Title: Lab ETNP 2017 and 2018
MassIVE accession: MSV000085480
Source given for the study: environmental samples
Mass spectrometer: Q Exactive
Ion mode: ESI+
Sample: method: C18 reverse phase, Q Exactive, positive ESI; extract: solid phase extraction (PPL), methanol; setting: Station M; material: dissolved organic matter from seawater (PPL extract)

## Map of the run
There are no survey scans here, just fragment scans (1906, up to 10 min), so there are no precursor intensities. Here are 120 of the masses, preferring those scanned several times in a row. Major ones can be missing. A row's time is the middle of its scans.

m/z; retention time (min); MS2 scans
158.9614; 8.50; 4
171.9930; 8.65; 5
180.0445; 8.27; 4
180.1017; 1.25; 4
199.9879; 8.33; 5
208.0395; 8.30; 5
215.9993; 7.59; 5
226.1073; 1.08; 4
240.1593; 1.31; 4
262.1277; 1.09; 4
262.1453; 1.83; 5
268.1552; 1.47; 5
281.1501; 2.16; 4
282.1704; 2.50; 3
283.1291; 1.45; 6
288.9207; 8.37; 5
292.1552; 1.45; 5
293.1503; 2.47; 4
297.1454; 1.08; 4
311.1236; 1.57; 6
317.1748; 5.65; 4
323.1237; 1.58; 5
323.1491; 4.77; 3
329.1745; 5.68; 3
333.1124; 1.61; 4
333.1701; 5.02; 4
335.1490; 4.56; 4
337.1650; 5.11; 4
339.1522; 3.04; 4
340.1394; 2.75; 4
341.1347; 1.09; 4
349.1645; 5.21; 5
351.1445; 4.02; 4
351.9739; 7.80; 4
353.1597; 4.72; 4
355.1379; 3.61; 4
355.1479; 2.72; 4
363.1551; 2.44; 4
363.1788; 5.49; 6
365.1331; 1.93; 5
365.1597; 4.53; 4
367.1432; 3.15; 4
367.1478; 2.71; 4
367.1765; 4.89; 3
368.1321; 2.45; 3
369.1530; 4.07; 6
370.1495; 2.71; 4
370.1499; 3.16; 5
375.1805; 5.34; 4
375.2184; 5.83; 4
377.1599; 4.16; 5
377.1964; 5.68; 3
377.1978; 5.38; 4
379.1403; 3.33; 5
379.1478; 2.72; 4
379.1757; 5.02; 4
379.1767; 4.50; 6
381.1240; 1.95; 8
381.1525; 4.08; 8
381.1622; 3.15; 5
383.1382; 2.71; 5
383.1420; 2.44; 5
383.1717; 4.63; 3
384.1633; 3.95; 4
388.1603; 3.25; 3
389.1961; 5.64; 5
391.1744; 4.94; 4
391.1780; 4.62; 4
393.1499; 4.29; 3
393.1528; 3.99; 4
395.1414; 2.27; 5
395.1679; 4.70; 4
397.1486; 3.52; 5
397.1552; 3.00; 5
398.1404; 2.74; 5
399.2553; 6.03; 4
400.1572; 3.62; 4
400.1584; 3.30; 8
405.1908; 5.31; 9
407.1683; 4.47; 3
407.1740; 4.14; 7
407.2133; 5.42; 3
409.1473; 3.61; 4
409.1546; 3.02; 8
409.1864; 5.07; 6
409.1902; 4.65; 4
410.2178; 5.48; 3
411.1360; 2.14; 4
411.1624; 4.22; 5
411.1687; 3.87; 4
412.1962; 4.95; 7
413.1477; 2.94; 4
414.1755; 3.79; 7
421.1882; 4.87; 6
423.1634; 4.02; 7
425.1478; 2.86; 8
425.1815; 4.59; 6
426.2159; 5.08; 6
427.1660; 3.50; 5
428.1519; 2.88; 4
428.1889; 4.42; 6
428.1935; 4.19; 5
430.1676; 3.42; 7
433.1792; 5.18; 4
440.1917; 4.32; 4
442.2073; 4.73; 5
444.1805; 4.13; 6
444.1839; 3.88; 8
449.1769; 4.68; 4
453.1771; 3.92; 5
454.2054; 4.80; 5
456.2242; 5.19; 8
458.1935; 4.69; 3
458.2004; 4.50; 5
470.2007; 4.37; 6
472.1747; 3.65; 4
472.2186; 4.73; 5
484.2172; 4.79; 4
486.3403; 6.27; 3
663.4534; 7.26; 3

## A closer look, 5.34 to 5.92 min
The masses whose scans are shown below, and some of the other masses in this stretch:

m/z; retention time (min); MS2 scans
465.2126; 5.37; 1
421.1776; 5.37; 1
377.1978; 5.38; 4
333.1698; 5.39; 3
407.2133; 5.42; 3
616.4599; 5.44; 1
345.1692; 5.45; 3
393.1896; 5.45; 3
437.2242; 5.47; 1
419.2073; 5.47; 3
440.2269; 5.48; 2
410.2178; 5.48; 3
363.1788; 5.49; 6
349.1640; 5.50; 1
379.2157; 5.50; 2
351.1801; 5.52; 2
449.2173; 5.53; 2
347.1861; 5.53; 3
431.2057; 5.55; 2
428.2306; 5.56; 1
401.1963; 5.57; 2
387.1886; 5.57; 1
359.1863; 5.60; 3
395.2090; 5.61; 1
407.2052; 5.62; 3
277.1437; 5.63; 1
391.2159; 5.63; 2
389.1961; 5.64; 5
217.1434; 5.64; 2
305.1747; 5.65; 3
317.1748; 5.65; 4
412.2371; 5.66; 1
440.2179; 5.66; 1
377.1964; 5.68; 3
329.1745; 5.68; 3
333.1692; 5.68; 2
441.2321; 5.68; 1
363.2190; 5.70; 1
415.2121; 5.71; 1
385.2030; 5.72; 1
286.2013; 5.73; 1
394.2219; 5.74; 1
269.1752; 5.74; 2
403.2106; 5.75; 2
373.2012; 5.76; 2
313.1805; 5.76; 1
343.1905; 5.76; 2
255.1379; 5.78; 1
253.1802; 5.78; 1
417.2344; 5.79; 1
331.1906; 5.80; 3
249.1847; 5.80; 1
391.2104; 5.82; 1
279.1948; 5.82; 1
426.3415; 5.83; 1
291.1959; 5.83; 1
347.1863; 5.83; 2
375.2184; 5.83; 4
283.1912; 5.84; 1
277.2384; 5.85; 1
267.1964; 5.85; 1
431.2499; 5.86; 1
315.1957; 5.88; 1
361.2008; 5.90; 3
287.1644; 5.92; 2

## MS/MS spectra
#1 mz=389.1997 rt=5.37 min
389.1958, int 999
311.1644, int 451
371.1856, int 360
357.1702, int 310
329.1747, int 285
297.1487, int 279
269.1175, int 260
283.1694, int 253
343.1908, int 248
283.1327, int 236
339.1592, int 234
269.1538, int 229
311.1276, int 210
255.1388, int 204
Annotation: Probably not a sample metabolite as such: calcium adduct ion, CaC18H36NO3Cl+. Estimated probability 0.50.

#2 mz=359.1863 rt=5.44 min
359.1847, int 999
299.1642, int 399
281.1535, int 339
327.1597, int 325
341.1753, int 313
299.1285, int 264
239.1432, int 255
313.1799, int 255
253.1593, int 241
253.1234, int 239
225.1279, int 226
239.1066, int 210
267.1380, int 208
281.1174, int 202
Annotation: Composition C21H27O5+; not identified further. Estimated probability 1.00.
Peak formulas, by exact mass:
225.1279: C16H17O+
239.1066: C16H15O2+
239.1432: C17H19O+
253.1234: C17H17O2+
253.1593: C18H21O+
267.1380: C18H19O2+ loss of C3H8O3
281.1174: C18H17O3+
281.1535: C19H21O2+ loss of C2H6O3
299.1285: C18H19O4+ loss of C3H8O
299.1642: C19H23O3+ loss of C2H4O2
313.1799: C20H25O3+ loss of CH2O2
327.1597: C20H23O4+ loss of CH4O
341.1753: C21H25O4+ loss of H2O
359.1847: C21H27O5+ (precursor)

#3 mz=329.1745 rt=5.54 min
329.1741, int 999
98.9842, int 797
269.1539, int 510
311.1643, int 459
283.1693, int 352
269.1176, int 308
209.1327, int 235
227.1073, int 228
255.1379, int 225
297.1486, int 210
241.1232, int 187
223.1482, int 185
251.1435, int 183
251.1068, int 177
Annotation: Composition C20H25O4+; not identified further. Estimated probability 1.00.
Peak formulas, by exact mass:
209.1327: C16H17+
223.1482: C17H19+
227.1073: C15H15O2+
241.1232: C16H17O2+ loss of C4H8O2
251.1068: C17H15O2+
251.1435: C18H19O+ loss of C2H6O3
255.1379: C17H19O2+ loss of C3H6O2
269.1176: C17H17O3+ loss of C3H8O
269.1539: C18H21O2+ loss of C2H4O2
283.1693: C19H23O2+ loss of CH2O2
297.1486: C19H21O3+ loss of CH4O
311.1643: C20H23O3+ loss of H2O
329.1741: C20H25O4+ (precursor)

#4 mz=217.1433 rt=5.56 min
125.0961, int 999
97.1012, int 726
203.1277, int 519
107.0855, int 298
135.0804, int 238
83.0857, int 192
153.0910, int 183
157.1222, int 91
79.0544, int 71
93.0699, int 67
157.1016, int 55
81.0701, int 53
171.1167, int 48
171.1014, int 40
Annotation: [M+H]+ of C11H20O4, probably Dimethyl azelate, COC(=O)CCCCCCCC(=O)OC. Estimated probability 0.71. Class: Fatty Acyls.
Peak formulas, by exact mass:
79.0544: C6H7+
81.0701: C6H9+
83.0857: C6H11+
93.0699: C7H9+
97.1012: C7H13+
107.0855: C8H11+
125.0961: C8H13O+ loss of C3H8O3
135.0804: C9H11O+
153.0910: C9H13O2+
157.1222: C9H17O2+ loss of C2H4O2
171.1014: C9H15O3+ loss of C2H6O
203.1277: C10H19O4+ loss of CH2
Chance of each structure for C11H20O4 [M+H]+:
Dimethyl azelate, COC(=O)CCCCCCCC(=O)OC: 0.71
10-Methoxy-10-oxodecanoic acid, COC(=O)CCCCCCCCC(=O)O: 0.04
other: 0.25

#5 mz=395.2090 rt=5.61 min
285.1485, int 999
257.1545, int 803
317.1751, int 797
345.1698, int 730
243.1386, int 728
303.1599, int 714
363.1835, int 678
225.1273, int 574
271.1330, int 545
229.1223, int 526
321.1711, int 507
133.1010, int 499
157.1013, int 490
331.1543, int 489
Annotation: Likely formula C21H30O7 ([M+H]+, ion C21H31O7+). Estimated probability 0.72.
Peak formulas, by exact mass:
133.1010: C10H13+
157.1013: C12H13+
229.1223: C15H17O2+
243.1386: C16H19O2+
257.1545: C17H21O2+
285.1485: C18H21O3+
303.1599: C18H23O4+ loss of C3H8O3
317.1751: C19H25O4+ loss of C2H6O3
321.1711: C18H25O5+ loss of C3H6O2
331.1543: C19H23O5+
345.1698: C20H25O5+

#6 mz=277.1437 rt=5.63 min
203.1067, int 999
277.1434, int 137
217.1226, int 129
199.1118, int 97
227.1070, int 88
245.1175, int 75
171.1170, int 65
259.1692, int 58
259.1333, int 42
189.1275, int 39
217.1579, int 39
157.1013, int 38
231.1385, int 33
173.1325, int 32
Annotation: Composition C16H21O4+; not identified further. Estimated probability 1.00.
Peak formulas, by exact mass:
171.1170: C13H15+
199.1118: C14H15O+ loss of C2H6O3
203.1067: C13H15O2+ loss of C3H6O2
217.1226: C14H17O2+ loss of C2H4O2
227.1070: C15H15O2+
245.1175: C15H17O3+ loss of CH4O
259.1333: C16H19O3+ loss of H2O
277.1434: C16H21O4+ (precursor)

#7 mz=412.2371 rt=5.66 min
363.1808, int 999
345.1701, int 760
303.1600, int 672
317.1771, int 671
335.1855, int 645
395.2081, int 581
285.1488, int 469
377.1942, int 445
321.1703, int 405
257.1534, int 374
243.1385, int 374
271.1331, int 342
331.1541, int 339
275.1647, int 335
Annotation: Appears at about the same time as scan 5, and together they fit one molecule, C21H30O7, as [M+H]+ there and [M+NH4]+ here. Going by this scan only: Unknown.

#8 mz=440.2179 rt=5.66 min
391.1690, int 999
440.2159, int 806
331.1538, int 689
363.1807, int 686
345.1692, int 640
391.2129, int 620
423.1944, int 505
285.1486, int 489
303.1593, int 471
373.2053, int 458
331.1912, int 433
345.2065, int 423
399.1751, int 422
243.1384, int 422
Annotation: No annotation.

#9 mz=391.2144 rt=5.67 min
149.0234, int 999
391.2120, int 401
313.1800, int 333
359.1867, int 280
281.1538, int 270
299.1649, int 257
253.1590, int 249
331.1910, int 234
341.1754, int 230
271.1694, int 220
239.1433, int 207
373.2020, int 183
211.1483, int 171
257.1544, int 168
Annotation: Likely formula C22H30O6 ([M+H]+, ion C22H31O6+). Estimated probability 0.79.
Peak formulas, by exact mass:
149.0234: C8H5O3+
211.1483: C16H19+
239.1433: C17H19O+
253.1590: C18H21O+
257.1544: C17H21O2+
271.1694: C18H23O2+
281.1538: C19H21O2+
299.1649: C19H23O3+ loss of C3H8O3
313.1800: C20H25O3+ loss of C2H6O3
331.1910: C20H27O4+ loss of C2H4O2
341.1754: C21H25O4+
359.1867: C21H27O5+ loss of CH4O
373.2020: C22H29O5+ loss of H2O
391.2120: C22H31O6+ (precursor)

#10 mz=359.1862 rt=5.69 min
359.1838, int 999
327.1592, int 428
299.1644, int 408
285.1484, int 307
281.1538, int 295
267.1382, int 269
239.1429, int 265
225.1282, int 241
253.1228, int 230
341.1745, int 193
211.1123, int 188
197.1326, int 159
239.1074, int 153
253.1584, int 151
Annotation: Composition C21H27O5+; not identified further. Estimated probability 1.00.
Peak formulas, by exact mass:
197.1326: C15H17+
211.1123: C15H15O+
225.1282: C16H17O+
239.1074: C16H15O2+
239.1429: C17H19O+
253.1228: C17H17O2+
253.1584: C18H21O+
267.1382: C18H19O2+ loss of C3H8O3
281.1538: C19H21O2+ loss of C2H6O3
285.1484: C18H21O3+ loss of C3H6O2
299.1644: C19H23O3+ loss of C2H4O2
327.1592: C20H23O4+ loss of CH4O
341.1745: C21H25O4+ loss of H2O
359.1838: C21H27O5+ (precursor)

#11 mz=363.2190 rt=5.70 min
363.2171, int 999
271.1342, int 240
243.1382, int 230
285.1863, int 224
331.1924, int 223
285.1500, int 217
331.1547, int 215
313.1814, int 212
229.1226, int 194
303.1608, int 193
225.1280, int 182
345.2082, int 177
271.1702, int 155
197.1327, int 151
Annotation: Composition C21H31O5+; not identified further. Estimated probability 1.00.
Peak formulas, by exact mass:
197.1327: C15H17+
229.1226: C15H17O2+
243.1382: C16H19O2+
271.1702: C18H23O2+ loss of C3H8O3
285.1500: C18H21O3+
285.1863: C19H25O2+ loss of C2H6O3
303.1608: C18H23O4+ loss of C3H8O
313.1814: C20H25O3+
363.2171: C21H31O5+ (precursor)

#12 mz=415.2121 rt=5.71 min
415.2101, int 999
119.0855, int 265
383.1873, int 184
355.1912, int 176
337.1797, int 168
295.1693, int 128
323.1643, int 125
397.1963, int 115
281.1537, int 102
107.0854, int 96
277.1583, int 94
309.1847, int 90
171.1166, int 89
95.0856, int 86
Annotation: Likely Eplerenone, COC(=O)C1CC2=CC(=O)CCC2(C)C23OC2CC2(C)C(CCC24CCC(=O)O4)C13 or a close isomer (C24H30O6, [M+H]+). Estimated probability 0.80.
Peak formulas, by exact mass:
95.0856: C7H11+
107.0854: C8H11+
119.0855: C9H11+
171.1166: C13H15+
277.1583: C20H21O+
281.1537: C19H21O2+
295.1693: C20H23O2+
309.1847: C21H25O2+
323.1643: C21H23O3+ loss of C3H8O3
337.1797: C22H25O3+ loss of C2H6O3
355.1912: C22H27O4+ loss of C2H4O2
383.1873: C23H27O5+ loss of CH4O
415.2101: C24H31O6+ (precursor)
Chance of each structure for C24H30O6 [M+H]+:
Eplerenone, COC(=O)C1CC2=CC(=O)CCC2(C)C23OC2CC2(C)C(CCC24CCC(=O)O4)C13: 0.45
COC(=O)C1CC2=CC(=O)CCC2(C)C2C3OC3C3(C)C(CCC34CCC(=O)O4)C12: 0.21
COC(=O)C1C=C2CC(=O)CCC2(C)C2C(=O)CC3(C)C(CCC34CCC(=O)O4)C12: 0.06
COC(=O)C1CC2=CC(=O)CCC2(C)C23OC2CC2(C)C(CCC24CC(=O)CO4)C13: 0.05
other: 0.23

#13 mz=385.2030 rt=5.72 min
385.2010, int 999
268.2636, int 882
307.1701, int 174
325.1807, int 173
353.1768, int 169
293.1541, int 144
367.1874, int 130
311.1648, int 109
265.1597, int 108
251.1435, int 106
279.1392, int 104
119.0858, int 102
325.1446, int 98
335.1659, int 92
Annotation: Ion formula probably C23H29O5+. Another ion of the same compound would help confirm this. Estimated probability 0.62.
Peak formulas, by exact mass:
119.0858: C9H11+
251.1435: C18H19O+
265.1597: C19H21O+
279.1392: C19H19O2+
293.1541: C20H21O2+ loss of C3H8O3
307.1701: C21H23O2+ loss of C2H6O3
311.1648: C20H23O3+ loss of C3H6O2
325.1446: C20H21O4+ loss of C3H8O
325.1807: C21H25O3+ loss of C2H4O2
335.1659: C22H23O3+
385.2010: C23H29O5+ (precursor)

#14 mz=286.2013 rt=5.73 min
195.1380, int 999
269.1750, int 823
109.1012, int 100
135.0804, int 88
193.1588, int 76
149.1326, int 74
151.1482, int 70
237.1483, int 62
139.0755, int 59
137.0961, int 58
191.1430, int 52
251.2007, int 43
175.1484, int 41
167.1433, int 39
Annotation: Likely formula C15H24O4 ([M+NH4]+, ion C15H28NO4+). Estimated probability 0.99.
Peak formulas, by exact mass:
109.1012: C8H13+
135.0804: C9H11O+
137.0961: C9H13O+
139.0755: C8H11O2+
149.1326: C11H17+
151.1482: C11H19+
175.1484: C13H19+
191.1430: C13H19O+
193.1588: C13H21O+ loss of C2H7NO3
195.1380: C12H19O2+ loss of C3H9NO2
237.1483: C14H21O3+
269.1750: C15H25O4+ loss of NH3

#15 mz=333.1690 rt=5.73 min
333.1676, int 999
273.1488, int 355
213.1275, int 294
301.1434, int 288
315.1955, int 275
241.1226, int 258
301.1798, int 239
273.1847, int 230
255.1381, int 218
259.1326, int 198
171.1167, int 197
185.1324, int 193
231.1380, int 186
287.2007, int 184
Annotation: Precursor loses CH4O to 301.1434, C2H4O2 to 273.1488, C6H10O5 to 171.1167. Formula candidates: C19H25O5+, score 0.90. If C19H25O5+: assigned product ions: 301.1434 C18H21O4+, 273.1488 C17H21O3+, 259.1326 C16H19O3+, 255.1381 C17H19O2+, 241.1226 C16H17O2+, 231.1380 C15H19O2+, 213.1275 C15H17O+, 185.1324 C14H17+, 171.1167 C13H15+.

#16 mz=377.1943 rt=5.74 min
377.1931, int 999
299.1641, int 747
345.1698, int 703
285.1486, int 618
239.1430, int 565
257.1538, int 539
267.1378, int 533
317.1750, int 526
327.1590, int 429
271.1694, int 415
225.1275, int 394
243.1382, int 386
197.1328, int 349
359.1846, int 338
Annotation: Precursor loses H2O to 359.1846. Formula candidates: C21H29O6+, score 0.67. If C21H29O6+: assigned product ions: 359.1846 C21H27O5+, 345.1698 C20H25O5+, 327.1590 C20H23O4+, 317.1750 C19H25O4+, 299.1641 C19H23O3+, 285.1486 C18H21O3+, 271.1694 C18H23O2+, 267.1378 C18H19O2+, 257.1538 C17H21O2+, 243.1382 C16H19O2+, 239.1430 C17H19O+, 225.1275 C16H17O+, 197.1328 C15H17+.

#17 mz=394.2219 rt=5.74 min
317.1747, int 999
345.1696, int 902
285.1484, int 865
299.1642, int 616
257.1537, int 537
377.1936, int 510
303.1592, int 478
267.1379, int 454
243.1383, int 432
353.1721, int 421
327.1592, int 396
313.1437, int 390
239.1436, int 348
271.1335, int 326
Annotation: Likely formula C21H28O6 ([M+NH4]+, ion C21H32NO6+). Estimated probability 0.97.
Peak formulas, by exact mass:
243.1383: C16H19O2+
257.1537: C17H21O2+
267.1379: C18H19O2+
285.1484: C18H21O3+
299.1642: C19H23O3+
303.1592: C18H23O4+ loss of C3H9NO2
313.1437: C19H21O4+
317.1747: C19H25O4+ loss of C2H7NO2
327.1592: C20H23O4+
345.1696: C20H25O5+

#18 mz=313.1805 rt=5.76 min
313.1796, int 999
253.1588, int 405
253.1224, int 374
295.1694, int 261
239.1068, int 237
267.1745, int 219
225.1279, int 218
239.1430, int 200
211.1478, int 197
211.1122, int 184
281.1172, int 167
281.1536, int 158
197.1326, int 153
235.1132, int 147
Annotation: Composition C20H25O3+; not identified further. Estimated probability 0.99.
Peak formulas, by exact mass:
197.1326: C15H17+
211.1122: C15H15O+
211.1478: C16H19+
225.1279: C16H17O+ loss of C4H8O2
239.1068: C16H15O2+ loss of C4H10O
239.1430: C17H19O+ loss of C3H6O2
253.1224: C17H17O2+ loss of C3H8O
253.1588: C18H21O+ loss of C2H4O2
267.1745: C19H23O+ loss of CH2O2
281.1536: C19H21O2+ loss of CH4O
295.1694: C20H23O2+ loss of H2O
313.1796: C20H25O3+ (precursor)

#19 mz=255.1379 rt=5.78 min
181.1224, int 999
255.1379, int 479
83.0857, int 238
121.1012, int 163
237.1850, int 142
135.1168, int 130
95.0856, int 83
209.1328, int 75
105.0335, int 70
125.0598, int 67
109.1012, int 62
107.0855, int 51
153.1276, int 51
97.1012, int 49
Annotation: Composition C17H19O2+; not identified further.

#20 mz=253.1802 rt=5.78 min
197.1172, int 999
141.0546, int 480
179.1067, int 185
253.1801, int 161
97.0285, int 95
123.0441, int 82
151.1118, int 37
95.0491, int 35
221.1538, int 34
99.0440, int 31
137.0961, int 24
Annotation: Likely formula C15H24O3 ([M+H]+, ion C15H25O3+). Estimated probability 0.94.
Peak formulas, by exact mass:
97.0285: C5H5O2+
123.0441: C7H7O2+
141.0546: C7H9O3+
179.1067: C11H15O2+ loss of C4H10O
197.1172: C11H17O3+ loss of C4H8
253.1801: C15H25O3+ (precursor)
Chance of each structure for C15H24O3 [M+H]+:
5,7-ditert-butyl-8-oxabicyclo[3.2.1]octane-3,6-dione, CC(C)(C)C1C(=O)C2(C(C)(C)C)CC(=O)CC1O2: 0.09
CC(C)(C)CC(=O)C=CC=CC(=O)OC(C)(C)C (in silico): 0.04
other: 0.87

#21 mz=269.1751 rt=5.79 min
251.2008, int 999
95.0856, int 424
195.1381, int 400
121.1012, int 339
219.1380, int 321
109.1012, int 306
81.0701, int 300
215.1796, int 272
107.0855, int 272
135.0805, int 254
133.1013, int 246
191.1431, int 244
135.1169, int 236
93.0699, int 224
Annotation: Appears at about the same time as scan 14, and the two masses fit one molecule, C15H24O4, as [M+NH4]+ there and [M+H]+ here. So this ion is probably C15H25O4+.
Peak formulas, by exact mass:
81.0701: C6H9+
93.0699: C7H9+
95.0856: C7H11+
107.0855: C8H11+
109.1012: C8H13+
121.1012: C9H13+
133.1013: C10H13+
135.0805: C9H11O+
135.1169: C10H15+
191.1431: C13H19O+ loss of C2H6O3
195.1381: C12H19O2+ loss of C3H6O2
219.1380: C14H19O2+

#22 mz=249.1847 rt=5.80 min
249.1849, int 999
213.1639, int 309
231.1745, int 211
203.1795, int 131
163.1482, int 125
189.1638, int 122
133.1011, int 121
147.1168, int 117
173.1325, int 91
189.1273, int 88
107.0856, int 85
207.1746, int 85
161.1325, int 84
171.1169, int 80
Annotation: Composition C16H25O2+; not identified further. Estimated probability 1.00.
Peak formulas, by exact mass:
107.0856: C8H11+
133.1011: C10H13+
147.1168: C11H15+
161.1325: C12H17+ loss of C4H8O2
163.1482: C12H19+ loss of C4H6O2
171.1169: C13H15+
173.1325: C13H17+ loss of C3H8O2
189.1273: C13H17O+ loss of C3H8O
189.1638: C14H21+ loss of C2H4O2
203.1795: C15H23+ loss of CH2O2
207.1746: C14H23O+ loss of C2H2O
213.1639: C16H21+ loss of 2 H2O
231.1745: C16H23O+ loss of H2O
249.1849: C16H25O2+ (precursor)

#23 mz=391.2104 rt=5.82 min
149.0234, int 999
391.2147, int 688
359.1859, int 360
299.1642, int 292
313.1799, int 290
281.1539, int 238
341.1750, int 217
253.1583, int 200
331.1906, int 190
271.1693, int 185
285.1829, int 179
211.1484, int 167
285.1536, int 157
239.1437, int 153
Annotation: Precursor loses C2H4O2 to 331.1906, C6H12O6 to 211.1484. Formula candidates: C22H31O6+, score 0.85. If C22H31O6+: fragments: 359.1859 C21H27O5+, 341.1750 C21H25O4+, 331.1906 C20H27O4+, 313.1799 C20H25O3+, 299.1642 C19H23O3+, 281.1539 C19H21O2+, 271.1693 C18H23O2+, 253.1583 C18H21O+, 239.1437 C17H19O+, 211.1484 C16H19+, 149.0234 C8H5O3+.

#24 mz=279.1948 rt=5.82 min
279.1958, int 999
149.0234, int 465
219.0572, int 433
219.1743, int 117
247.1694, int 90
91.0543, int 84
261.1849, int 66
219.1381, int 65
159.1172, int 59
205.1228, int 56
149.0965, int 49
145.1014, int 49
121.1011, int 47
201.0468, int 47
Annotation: Likely formula C17H26O3 ([M+H]+, ion C17H27O3+).

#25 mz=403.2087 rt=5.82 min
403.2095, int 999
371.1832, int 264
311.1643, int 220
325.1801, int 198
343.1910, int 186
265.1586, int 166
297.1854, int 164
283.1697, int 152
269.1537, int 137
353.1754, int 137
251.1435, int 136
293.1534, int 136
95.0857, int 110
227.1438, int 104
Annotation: Composition C23H31O6+; not identified further. Estimated probability 1.00.
Peak formulas, by exact mass:
95.0857: C7H11+
227.1438: C16H19O+
251.1435: C18H19O+
265.1586: C19H21O+
269.1537: C18H21O2+
283.1697: C19H23O2+
293.1534: C20H21O2+
297.1854: C20H25O2+
311.1643: C20H23O3+ loss of C3H8O3
325.1801: C21H25O3+ loss of C2H6O3
343.1910: C21H27O4+ loss of C2H4O2
353.1754: C22H25O4+
403.2095: C23H31O6+ (precursor)

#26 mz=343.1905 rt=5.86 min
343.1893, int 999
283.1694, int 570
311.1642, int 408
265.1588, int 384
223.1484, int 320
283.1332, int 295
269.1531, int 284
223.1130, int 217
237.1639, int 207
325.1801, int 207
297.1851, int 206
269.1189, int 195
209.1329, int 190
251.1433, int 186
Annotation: Composition C21H27O4+; not identified further. Estimated probability 1.00.
Peak formulas, by exact mass:
209.1329: C16H17+
223.1130: C16H15O+
223.1484: C17H19+
237.1639: C18H21+
251.1433: C18H19O+ loss of C3H8O3
265.1588: C19H21O+ loss of C2H6O3
269.1531: C18H21O2+ loss of C3H6O2
283.1332: C18H19O3+ loss of C3H8O
283.1694: C19H23O2+ loss of C2H4O2
297.1851: C20H25O2+ loss of CH2O2
311.1642: C20H23O3+ loss of CH4O
325.1801: C21H25O3+ loss of H2O
343.1893: C21H27O4+ (precursor)

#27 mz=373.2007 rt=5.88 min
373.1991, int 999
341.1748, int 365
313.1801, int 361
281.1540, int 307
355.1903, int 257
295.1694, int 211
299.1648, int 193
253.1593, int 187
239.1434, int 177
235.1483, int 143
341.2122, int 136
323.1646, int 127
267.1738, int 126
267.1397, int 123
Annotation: Composition C22H29O5+; not identified further. Estimated probability 1.00.
Peak formulas, by exact mass:
235.1483: C18H19+
239.1434: C17H19O+
253.1593: C18H21O+
267.1738: C19H23O+
281.1540: C19H21O2+ loss of C3H8O3
295.1694: C20H23O2+ loss of C2H6O3
299.1648: C19H23O3+ loss of C3H6O2
313.1801: C20H25O3+ loss of C2H4O2
323.1646: C21H23O3+
341.1748: C21H25O4+ loss of CH4O
355.1903: C22H27O4+ loss of H2O
373.1991: C22H29O5+ (precursor)

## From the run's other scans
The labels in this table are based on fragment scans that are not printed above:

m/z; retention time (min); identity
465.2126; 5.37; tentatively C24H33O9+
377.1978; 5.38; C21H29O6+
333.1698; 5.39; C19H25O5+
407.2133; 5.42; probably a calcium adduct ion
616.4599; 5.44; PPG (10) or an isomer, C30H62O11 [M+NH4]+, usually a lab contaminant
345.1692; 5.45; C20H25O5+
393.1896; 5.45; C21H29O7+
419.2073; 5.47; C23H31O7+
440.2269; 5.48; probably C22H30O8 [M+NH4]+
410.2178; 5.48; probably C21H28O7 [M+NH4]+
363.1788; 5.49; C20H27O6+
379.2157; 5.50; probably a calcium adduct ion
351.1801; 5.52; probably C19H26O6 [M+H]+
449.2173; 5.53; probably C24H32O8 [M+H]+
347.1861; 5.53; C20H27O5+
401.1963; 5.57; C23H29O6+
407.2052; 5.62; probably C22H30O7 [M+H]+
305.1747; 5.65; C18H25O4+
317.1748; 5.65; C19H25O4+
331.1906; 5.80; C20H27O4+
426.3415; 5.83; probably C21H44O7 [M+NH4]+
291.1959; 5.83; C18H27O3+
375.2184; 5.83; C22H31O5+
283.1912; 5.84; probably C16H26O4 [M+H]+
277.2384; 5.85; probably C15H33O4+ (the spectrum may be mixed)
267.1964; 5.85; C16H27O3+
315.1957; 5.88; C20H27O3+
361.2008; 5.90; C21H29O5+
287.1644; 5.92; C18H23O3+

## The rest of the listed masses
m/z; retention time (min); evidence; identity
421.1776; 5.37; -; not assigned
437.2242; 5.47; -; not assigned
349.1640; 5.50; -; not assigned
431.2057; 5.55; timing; probably [M+H-H2O]+ of the molecule that gives 449.2173 (C24H32O8)
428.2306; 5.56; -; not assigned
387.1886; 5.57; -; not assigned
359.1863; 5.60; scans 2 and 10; C21H27O5+
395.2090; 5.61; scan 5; probably C21H30O7 [M+H]+
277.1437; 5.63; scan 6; C16H21O4+
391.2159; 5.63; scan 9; probably C22H30O6 [M+H]+
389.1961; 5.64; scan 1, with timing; probably [M+H-H2O]+ of the molecule that gives 407.2052 (C22H30O7)
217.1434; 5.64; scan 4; likely Dimethyl azelate, C11H20O4 [M+H]+
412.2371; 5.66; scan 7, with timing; probably [M+NH4]+ of the molecule that gives 395.2090 (C21H30O7)
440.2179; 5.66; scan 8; not assigned
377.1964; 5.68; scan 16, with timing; probably [M+H]+ of the molecule that gives 394.2219 (C21H28O6)
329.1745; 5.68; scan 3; C20H25O4+
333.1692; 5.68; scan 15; not assigned
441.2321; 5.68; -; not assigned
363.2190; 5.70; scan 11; C21H31O5+
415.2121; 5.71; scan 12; likely Eplerenone or an isomer, C24H30O6 [M+H]+
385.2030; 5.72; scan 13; tentatively C23H29O5+
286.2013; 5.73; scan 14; probably C15H24O4 [M+NH4]+
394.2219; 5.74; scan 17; probably C21H28O6 [M+NH4]+
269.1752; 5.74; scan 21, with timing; probably [M+H]+ of the molecule that gives 286.2013 (C15H24O4)
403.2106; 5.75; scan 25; C23H31O6+
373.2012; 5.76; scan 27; C22H29O5+
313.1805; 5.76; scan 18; C20H25O3+
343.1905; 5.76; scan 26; C21H27O4+
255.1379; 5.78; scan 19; probably C17H19O2+
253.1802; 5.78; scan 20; probably C15H24O3 [M+H]+
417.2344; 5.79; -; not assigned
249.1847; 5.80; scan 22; C16H25O2+
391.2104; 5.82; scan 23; not assigned
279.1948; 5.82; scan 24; probably C17H26O3 [M+H]+
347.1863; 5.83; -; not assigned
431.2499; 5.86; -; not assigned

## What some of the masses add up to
- At 5.53 min, 2 masses probably come from one molecule, C24H32O8: 449.2173 [M+H]+ and 431.2057 [M+H-H2O]+.
- At 5.61 min, 2 masses probably come from one molecule, C21H30O7: 395.2090 [M+H]+ and 412.2371 [M+NH4]+.
- At 5.62 min, 2 masses probably come from one molecule, C22H30O7: 407.2052 [M+H]+ and 389.1961 [M+H-H2O]+.
- At 5.73 min, 2 masses probably come from one molecule, C15H24O4: 286.2013 [M+NH4]+ and 269.1752 [M+H]+.
- At 5.74 min, 2 masses probably come from one molecule, C21H28O6: 394.2219 [M+NH4]+ and 377.1964 [M+H]+.